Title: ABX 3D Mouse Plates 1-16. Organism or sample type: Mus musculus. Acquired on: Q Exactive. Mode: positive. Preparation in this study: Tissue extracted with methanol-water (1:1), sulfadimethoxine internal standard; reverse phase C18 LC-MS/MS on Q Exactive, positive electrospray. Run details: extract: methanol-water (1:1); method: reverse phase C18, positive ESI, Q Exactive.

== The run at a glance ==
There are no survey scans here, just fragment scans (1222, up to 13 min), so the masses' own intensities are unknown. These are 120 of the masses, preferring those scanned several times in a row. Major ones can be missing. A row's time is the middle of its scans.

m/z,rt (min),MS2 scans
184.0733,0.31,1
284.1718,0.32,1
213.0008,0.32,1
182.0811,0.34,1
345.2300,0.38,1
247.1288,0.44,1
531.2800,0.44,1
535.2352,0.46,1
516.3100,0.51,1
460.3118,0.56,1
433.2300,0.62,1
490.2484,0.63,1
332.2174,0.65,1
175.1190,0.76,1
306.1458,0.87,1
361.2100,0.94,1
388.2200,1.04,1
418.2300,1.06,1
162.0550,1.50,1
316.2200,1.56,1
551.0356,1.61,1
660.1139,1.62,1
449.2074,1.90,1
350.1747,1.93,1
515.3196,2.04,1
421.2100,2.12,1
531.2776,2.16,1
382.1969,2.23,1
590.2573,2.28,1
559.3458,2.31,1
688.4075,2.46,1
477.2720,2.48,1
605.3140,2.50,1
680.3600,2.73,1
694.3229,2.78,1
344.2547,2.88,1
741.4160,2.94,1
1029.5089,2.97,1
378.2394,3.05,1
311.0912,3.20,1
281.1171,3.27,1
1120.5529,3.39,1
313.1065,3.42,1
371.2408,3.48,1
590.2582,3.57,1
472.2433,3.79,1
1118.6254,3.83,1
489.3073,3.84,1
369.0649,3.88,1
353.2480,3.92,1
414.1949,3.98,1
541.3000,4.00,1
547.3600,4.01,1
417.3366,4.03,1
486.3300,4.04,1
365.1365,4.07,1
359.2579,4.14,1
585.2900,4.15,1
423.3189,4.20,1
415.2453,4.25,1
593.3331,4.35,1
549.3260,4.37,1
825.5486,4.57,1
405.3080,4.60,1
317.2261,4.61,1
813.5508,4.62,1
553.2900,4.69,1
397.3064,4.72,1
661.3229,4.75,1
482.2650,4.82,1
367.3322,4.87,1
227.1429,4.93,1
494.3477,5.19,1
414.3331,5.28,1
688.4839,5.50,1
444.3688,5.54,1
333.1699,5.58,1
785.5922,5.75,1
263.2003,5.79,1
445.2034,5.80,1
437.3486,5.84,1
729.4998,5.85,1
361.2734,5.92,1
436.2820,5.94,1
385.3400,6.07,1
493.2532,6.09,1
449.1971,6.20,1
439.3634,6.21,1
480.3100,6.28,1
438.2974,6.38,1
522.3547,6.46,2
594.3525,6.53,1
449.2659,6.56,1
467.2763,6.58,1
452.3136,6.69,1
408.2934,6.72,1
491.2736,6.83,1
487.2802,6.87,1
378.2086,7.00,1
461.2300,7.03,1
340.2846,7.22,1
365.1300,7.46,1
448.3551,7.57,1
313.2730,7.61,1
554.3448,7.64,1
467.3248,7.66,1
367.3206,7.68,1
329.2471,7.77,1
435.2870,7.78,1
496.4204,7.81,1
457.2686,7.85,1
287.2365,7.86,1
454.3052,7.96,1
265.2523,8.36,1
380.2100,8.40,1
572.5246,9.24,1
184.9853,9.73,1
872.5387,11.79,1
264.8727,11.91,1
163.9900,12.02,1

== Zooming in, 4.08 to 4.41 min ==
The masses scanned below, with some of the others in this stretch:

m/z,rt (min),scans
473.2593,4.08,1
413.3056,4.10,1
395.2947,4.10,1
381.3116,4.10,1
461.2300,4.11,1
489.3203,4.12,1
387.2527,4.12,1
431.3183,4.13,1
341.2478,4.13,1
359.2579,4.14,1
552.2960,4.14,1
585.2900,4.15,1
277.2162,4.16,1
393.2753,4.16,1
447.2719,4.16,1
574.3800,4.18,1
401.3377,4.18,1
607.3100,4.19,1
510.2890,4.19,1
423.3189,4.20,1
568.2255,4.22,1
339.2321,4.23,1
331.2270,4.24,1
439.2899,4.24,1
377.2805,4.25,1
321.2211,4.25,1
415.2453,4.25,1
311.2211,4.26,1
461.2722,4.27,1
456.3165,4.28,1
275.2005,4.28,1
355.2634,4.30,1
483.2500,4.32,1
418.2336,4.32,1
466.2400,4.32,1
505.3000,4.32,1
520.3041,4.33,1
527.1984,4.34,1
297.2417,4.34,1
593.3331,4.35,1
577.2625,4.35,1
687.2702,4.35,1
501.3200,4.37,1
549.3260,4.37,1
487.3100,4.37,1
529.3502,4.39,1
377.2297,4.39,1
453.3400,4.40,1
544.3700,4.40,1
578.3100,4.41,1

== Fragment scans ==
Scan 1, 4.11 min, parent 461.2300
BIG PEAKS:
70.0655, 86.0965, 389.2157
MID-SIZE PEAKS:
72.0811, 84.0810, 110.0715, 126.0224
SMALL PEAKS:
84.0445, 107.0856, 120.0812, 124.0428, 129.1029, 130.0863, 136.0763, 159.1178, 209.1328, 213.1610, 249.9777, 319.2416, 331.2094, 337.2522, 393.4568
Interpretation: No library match. Formula: undetermined. Fragments with one fitting formula: 110.0715 C5H8N3+, 86.0965 C5H12N+, 84.0810 C5H10N+, 72.0811 C4H10N+, 70.0655 C4H8N+.

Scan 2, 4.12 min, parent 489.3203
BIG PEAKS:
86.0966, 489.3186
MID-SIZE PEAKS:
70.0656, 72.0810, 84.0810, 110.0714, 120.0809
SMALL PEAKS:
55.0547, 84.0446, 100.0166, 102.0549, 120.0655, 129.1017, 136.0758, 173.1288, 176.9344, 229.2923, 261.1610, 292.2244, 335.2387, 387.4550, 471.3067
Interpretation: Tentative composition C28H43N2O5+. What was isolated is the M+2 isotope of that ion. (p = 0.52)

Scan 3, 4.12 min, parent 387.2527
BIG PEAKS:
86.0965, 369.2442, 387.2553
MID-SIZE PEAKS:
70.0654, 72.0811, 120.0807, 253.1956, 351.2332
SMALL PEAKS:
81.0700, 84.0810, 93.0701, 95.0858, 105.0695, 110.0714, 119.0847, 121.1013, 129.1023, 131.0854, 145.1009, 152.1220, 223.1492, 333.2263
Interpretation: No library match. Formula: undetermined. Mass differences fit 2 H2O to 351.2332. Fragments with one fitting formula: 145.1009 C11H13+, 120.0807 C8H10N+, 86.0965 C5H12N+, 72.0811 C4H10N+, 70.0654 C4H8N+.

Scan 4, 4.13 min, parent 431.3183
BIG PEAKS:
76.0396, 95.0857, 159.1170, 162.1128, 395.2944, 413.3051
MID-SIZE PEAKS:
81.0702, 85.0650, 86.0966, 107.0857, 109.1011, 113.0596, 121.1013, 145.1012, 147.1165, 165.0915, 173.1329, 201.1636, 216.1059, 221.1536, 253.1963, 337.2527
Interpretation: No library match. Formula: undetermined. Fragments with one fitting formula: 162.1128 C7H16NO3+, 159.1170 C12H15+, 95.0857 C7H11+, 81.0702 C6H9+, 76.0396 C2H6NO2+.

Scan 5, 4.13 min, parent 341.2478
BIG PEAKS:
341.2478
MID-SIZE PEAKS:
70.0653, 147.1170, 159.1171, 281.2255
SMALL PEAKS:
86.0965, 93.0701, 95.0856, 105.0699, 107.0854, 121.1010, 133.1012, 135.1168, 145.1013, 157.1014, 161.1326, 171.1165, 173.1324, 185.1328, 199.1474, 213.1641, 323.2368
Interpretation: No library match. Formula: undetermined. Mass differences fit H2O to 323.2368. Fragments with one fitting formula: 173.1324 C13H17+, 159.1171 C12H15+, 147.1170 C11H15+, 133.1012 C10H13+, 70.0653 C4H8N+.

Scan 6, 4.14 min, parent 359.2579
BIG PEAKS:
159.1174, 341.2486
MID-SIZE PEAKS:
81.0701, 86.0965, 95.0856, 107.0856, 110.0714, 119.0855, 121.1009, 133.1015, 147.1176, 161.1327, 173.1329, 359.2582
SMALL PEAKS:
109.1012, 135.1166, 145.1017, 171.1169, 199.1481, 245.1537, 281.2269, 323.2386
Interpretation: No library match. Formula: undetermined. Mass differences fit H2O to 341.2486, 2 H2O to 323.2386. Fragments with one fitting formula: 173.1329 C13H17+, 161.1327 C12H17+, 159.1174 C12H15+, 147.1176 C11H15+, 121.1009 C9H13+.

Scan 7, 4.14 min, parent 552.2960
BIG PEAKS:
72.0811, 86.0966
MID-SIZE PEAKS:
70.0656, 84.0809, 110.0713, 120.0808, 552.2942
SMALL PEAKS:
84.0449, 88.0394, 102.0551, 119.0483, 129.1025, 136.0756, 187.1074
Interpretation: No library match. Formula: undetermined. Fragments with one fitting formula: 120.0808 C8H10N+, 86.0966 C5H12N+, 84.0809 C5H10N+, 72.0811 C4H10N+, 70.0656 C4H8N+.

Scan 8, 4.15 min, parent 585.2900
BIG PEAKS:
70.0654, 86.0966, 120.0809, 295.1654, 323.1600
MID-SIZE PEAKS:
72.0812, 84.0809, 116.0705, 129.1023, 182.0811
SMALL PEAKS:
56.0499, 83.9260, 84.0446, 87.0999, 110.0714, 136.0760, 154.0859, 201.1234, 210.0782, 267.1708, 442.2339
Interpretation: C30H41N4O8+; most likely C30H40N4O8 as [M+H]+. No structure assigned. (p = 0.73)

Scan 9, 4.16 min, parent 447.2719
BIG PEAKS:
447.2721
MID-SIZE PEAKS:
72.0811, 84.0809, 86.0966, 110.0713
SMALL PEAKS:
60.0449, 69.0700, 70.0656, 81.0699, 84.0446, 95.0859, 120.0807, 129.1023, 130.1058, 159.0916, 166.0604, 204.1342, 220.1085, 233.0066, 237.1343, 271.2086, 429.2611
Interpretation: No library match. Formula candidates: C22H35N6O4+, score 0.27. Mass differences fit H2O to 429.2611. Fragments with one fitting formula: 129.1023 C6H13N2O+, 110.0713 C5H8N3+, 86.0966 C5H12N+, 84.0809 C5H10N+, 72.0811 C4H10N+.

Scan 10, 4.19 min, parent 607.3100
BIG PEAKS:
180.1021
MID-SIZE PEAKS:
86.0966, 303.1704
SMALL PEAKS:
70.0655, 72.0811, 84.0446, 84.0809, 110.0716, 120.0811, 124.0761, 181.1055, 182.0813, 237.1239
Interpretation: C33H43N4O7+; most likely C33H42N4O7 as [M+H]+. No structure assigned. A better scan would help confirm this. (p = 0.71)

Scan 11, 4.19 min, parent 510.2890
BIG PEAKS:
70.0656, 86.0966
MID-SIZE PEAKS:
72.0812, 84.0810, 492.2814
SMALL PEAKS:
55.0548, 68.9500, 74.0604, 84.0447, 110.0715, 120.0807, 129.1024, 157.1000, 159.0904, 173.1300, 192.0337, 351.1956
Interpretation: Tentative composition C27H44NO6S+. A better scan would help confirm this. (p = 0.83)

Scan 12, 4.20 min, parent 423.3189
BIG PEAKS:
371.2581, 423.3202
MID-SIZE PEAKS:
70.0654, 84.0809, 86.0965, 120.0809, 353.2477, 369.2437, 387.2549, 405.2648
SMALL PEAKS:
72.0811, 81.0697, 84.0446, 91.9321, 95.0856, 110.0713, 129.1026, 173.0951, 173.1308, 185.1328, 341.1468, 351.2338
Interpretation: Composition C22H44N2NaO4+; not identified further. Another ion of the same compound would help confirm this.

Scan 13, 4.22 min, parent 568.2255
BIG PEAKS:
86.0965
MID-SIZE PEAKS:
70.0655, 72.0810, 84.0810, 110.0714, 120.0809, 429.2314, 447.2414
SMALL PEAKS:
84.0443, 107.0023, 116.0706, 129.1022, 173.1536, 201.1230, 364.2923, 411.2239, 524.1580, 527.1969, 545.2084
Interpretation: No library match. Formula candidates: C19H39N5NaO11S+, score 0.10. Fragments with one fitting formula: 120.0809 C8H10N+, 110.0714 C5H8N3+, 86.0965 C5H12N+, 72.0810 C4H10N+, 70.0655 C4H8N+.

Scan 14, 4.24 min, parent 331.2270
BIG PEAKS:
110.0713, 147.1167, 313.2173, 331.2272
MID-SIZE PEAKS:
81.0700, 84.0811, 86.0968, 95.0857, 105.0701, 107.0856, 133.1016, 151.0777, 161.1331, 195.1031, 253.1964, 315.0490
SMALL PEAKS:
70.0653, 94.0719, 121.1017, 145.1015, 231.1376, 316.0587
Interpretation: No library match. Formula: undetermined. Mass differences fit H2O to 313.2173. Fragments with one fitting formula: 161.1331 C12H17+, 147.1167 C11H15+, 110.0713 C5H8N3+, 86.0968 C5H12N+, 84.0811 C5H10N+.

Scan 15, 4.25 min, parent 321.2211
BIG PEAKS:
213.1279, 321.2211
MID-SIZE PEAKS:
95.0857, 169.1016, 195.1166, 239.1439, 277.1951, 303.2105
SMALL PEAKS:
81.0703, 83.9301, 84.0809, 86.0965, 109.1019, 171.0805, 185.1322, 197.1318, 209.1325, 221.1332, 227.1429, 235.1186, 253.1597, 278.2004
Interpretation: Tentative composition C23H29O+. (p = 0.75)

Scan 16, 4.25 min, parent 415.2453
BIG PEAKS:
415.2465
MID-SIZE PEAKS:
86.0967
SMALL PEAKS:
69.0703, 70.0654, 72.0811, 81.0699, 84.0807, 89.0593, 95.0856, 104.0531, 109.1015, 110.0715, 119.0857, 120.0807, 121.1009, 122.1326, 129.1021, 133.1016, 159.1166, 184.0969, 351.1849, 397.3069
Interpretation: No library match. Formula: undetermined. Fragments with one fitting formula: 109.1015 C8H13+, 86.0967 C5H12N+, 84.0807 C5H10N+, 72.0811 C4H10N+, 70.0654 C4H8N+.

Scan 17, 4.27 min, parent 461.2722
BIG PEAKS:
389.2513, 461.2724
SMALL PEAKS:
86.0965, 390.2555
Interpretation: Tentatively CCCCCCOCCOCCOCCOCCOCCOCCOCCC(=O)O or a related isomer (C21H42O9, [M+Na]+). (p = 0.51).
Ranked candidates for C21H42O9 [M+Na]+: 29% CCCCCCOCCOCCOCCOCCOCCOCCOCCC(=O)O | 17% CC(O)COC(C)COC(C)COC(C)COC(C)COC(C)COCCC(=O)O | 3% CC(O)COC(C)COC(C)COC(C)COC(C)COC(C)COC(C)C(=O)O (in silico) | 51% something else

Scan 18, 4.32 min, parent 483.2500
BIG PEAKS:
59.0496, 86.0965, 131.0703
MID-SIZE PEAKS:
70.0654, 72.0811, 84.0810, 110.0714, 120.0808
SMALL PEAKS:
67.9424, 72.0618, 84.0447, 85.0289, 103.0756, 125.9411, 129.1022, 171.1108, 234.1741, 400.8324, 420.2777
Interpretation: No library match. Formula: undetermined. Fragments with one fitting formula: 131.0703 C6H11O3+, 86.0965 C5H12N+, 72.0811 C4H10N+, 70.0654 C4H8N+, 59.0496 C3H7O+.

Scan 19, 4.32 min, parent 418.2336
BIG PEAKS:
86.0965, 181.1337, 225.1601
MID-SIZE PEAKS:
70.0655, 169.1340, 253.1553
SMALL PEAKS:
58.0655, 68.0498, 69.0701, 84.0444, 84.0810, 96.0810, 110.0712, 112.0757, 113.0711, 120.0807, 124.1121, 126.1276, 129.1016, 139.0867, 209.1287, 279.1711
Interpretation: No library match. Formula candidates: C22H32N3O5+, score 0.64. Top candidate: [M+H]+ of C22H31N3O5. Fragments with one fitting formula: 169.1340 C9H17N2O+, 124.1121 C8H14N+, 112.0757 C6H10NO+, 86.0965 C5H12N+, 70.0655 C4H8N+.

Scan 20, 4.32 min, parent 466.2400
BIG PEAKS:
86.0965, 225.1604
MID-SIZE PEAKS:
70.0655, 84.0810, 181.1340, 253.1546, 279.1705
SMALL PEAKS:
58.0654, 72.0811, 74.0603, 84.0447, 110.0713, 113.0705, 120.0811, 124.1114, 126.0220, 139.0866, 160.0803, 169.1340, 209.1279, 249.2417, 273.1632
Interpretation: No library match. Formula: undetermined. Fragments with one fitting formula: 110.0713 C5H8N3+, 86.0965 C5H12N+, 84.0810 C5H10N+, 72.0811 C4H10N+, 70.0655 C4H8N+.

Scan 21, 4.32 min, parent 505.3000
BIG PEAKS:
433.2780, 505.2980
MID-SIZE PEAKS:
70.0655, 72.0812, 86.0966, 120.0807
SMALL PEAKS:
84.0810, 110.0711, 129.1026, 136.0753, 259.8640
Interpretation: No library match. Formula: undetermined. Fragments with one fitting formula: 120.0807 C8H10N+, 110.0711 C5H8N3+, 86.0966 C5H12N+, 72.0812 C4H10N+, 70.0655 C4H8N+.

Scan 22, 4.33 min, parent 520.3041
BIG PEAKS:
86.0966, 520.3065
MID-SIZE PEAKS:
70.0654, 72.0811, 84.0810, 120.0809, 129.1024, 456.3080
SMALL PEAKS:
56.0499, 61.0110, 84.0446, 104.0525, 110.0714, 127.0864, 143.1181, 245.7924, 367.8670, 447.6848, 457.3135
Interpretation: C27H47NNaO5S+; most likely C27H47NO5S as [M+Na]+. No structure assigned. (p = 0.77).
Ranked candidates for C27H47NO5S [M+Na]+: 9% COC1CCC2(C)C(CCC3C2CCC2(C)C(C(C)CCC(=O)NCCS(=O)(=O)O)CCC32)C1 (in silico) | 3% CC(CCC(=O)NCCS(=O)(=O)O)C1CCC2C1(C)CCC1C3(C)CCCCC3CC(O)C12C | 88% something else

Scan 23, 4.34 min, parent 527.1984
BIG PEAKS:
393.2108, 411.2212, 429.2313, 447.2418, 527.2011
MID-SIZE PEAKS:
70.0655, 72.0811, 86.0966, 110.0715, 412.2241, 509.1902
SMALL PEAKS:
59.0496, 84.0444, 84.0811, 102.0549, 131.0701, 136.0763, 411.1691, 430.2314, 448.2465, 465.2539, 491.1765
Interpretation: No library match. Formula candidates: C23H35N4O6S2+, score 0.13. Mass differences fit H2O to 509.1902, 2 H2O to 491.1765, SO3 to 447.2418. Fragments with one fitting formula: 110.0715 C5H8N3+, 86.0966 C5H12N+, 72.0811 C4H10N+, 70.0655 C4H8N+, 59.0496 C3H7O+.

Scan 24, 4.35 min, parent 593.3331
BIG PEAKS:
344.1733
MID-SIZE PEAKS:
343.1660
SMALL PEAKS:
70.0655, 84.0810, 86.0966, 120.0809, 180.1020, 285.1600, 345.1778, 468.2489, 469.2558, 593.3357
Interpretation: C33H45N4O6+; most likely C33H44N4O6 as [M+H]+. No structure assigned. (p = 0.74).
Ranked candidates for C33H44N4O6 [M+H]+: 16% CCC1=C(C)C(Cc2[nH]c(C=C3N=C(CC4NC(=O)C(C)C4CC)C(C)=C3CCC(=O)O)c(CCC(=O)O)c2C)NC1=O (in silico) | 84% something else

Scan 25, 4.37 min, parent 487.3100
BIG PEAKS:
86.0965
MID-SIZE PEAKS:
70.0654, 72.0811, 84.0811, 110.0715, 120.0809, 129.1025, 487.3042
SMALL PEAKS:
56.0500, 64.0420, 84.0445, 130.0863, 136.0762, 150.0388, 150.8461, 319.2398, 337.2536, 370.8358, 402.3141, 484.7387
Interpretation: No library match. Formula candidates: C27H43N4O2S+, score 0.09. Fragments with one fitting formula: 110.0715 C5H8N3+, 86.0965 C5H12N+, 84.0811 C5H10N+, 72.0811 C4H10N+, 70.0654 C4H8N+.

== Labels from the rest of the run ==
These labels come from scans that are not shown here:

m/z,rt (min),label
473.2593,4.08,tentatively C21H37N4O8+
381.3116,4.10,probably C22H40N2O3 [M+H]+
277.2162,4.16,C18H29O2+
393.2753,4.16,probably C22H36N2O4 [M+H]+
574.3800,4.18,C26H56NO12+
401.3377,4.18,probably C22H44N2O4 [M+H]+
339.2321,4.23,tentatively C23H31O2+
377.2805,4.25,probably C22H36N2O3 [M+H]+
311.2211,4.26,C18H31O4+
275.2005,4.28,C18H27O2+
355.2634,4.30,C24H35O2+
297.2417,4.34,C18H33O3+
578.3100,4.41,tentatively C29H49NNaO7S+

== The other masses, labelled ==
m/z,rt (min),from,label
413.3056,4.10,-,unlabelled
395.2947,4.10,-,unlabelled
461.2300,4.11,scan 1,unlabelled
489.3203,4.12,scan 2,perhaps an isotope peak of C28H43N2O5+
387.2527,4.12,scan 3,unlabelled
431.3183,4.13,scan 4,unlabelled
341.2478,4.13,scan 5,unlabelled
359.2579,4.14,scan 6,unlabelled
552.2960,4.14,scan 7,unlabelled
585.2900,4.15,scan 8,probably C30H40N4O8 [M+H]+
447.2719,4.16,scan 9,unlabelled
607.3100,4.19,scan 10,probably C33H42N4O7 [M+H]+
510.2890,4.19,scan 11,tentatively C27H44NO6S+
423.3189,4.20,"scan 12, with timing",probably [M+Na]+ of the molecule that gives 401.3377 (C22H44N2O4)
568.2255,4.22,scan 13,unlabelled
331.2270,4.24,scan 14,unlabelled
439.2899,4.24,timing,"probably [M+H]+ of the molecule that gives 461.2722 (tentatively CCCCCCOCCOCCOCCOCCOCCOCCOCCC(=O)O or an isomer), usually a lab contaminant"
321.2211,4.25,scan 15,tentatively C23H29O+
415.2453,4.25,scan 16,unlabelled
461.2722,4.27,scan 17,"tentatively CCCCCCOCCOCCOCCOCCOCCOCCOCCC(=O)O or an isomer, C21H42O9 [M+Na]+, usually a lab contaminant"
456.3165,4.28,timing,"probably [M+NH4]+ of the molecule that gives 461.2722 (tentatively CCCCCCOCCOCCOCCOCCOCCOCCOCCC(=O)O or an isomer), usually a lab contaminant"
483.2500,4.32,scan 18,unlabelled
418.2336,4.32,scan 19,unlabelled
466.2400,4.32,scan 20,unlabelled
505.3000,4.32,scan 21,unlabelled
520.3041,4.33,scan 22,probably C27H47NO5S [M+Na]+
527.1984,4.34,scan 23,unlabelled
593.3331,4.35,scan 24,probably C33H44N4O6 [M+H]+
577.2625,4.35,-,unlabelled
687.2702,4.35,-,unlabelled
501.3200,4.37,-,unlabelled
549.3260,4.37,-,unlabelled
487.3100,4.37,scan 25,unlabelled
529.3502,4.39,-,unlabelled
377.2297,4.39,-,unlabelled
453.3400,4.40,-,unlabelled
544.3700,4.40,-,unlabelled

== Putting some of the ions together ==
- At 4.18 min, 2 masses probably come from one molecule, C22H44N2O4: 401.3377 [M+H]+ and 423.3189 [M+Na]+.
- At 4.27 min, 3 masses probably come from one molecule, tentatively CCCCCCOCCOCCOCCOCCOCCOCCOCCC(=O)O or an isomer (C21H42O9), usually a lab contaminant: 461.2722 [M+Na]+, 439.2899 [M+H]+ and 456.3165 [M+NH4]+.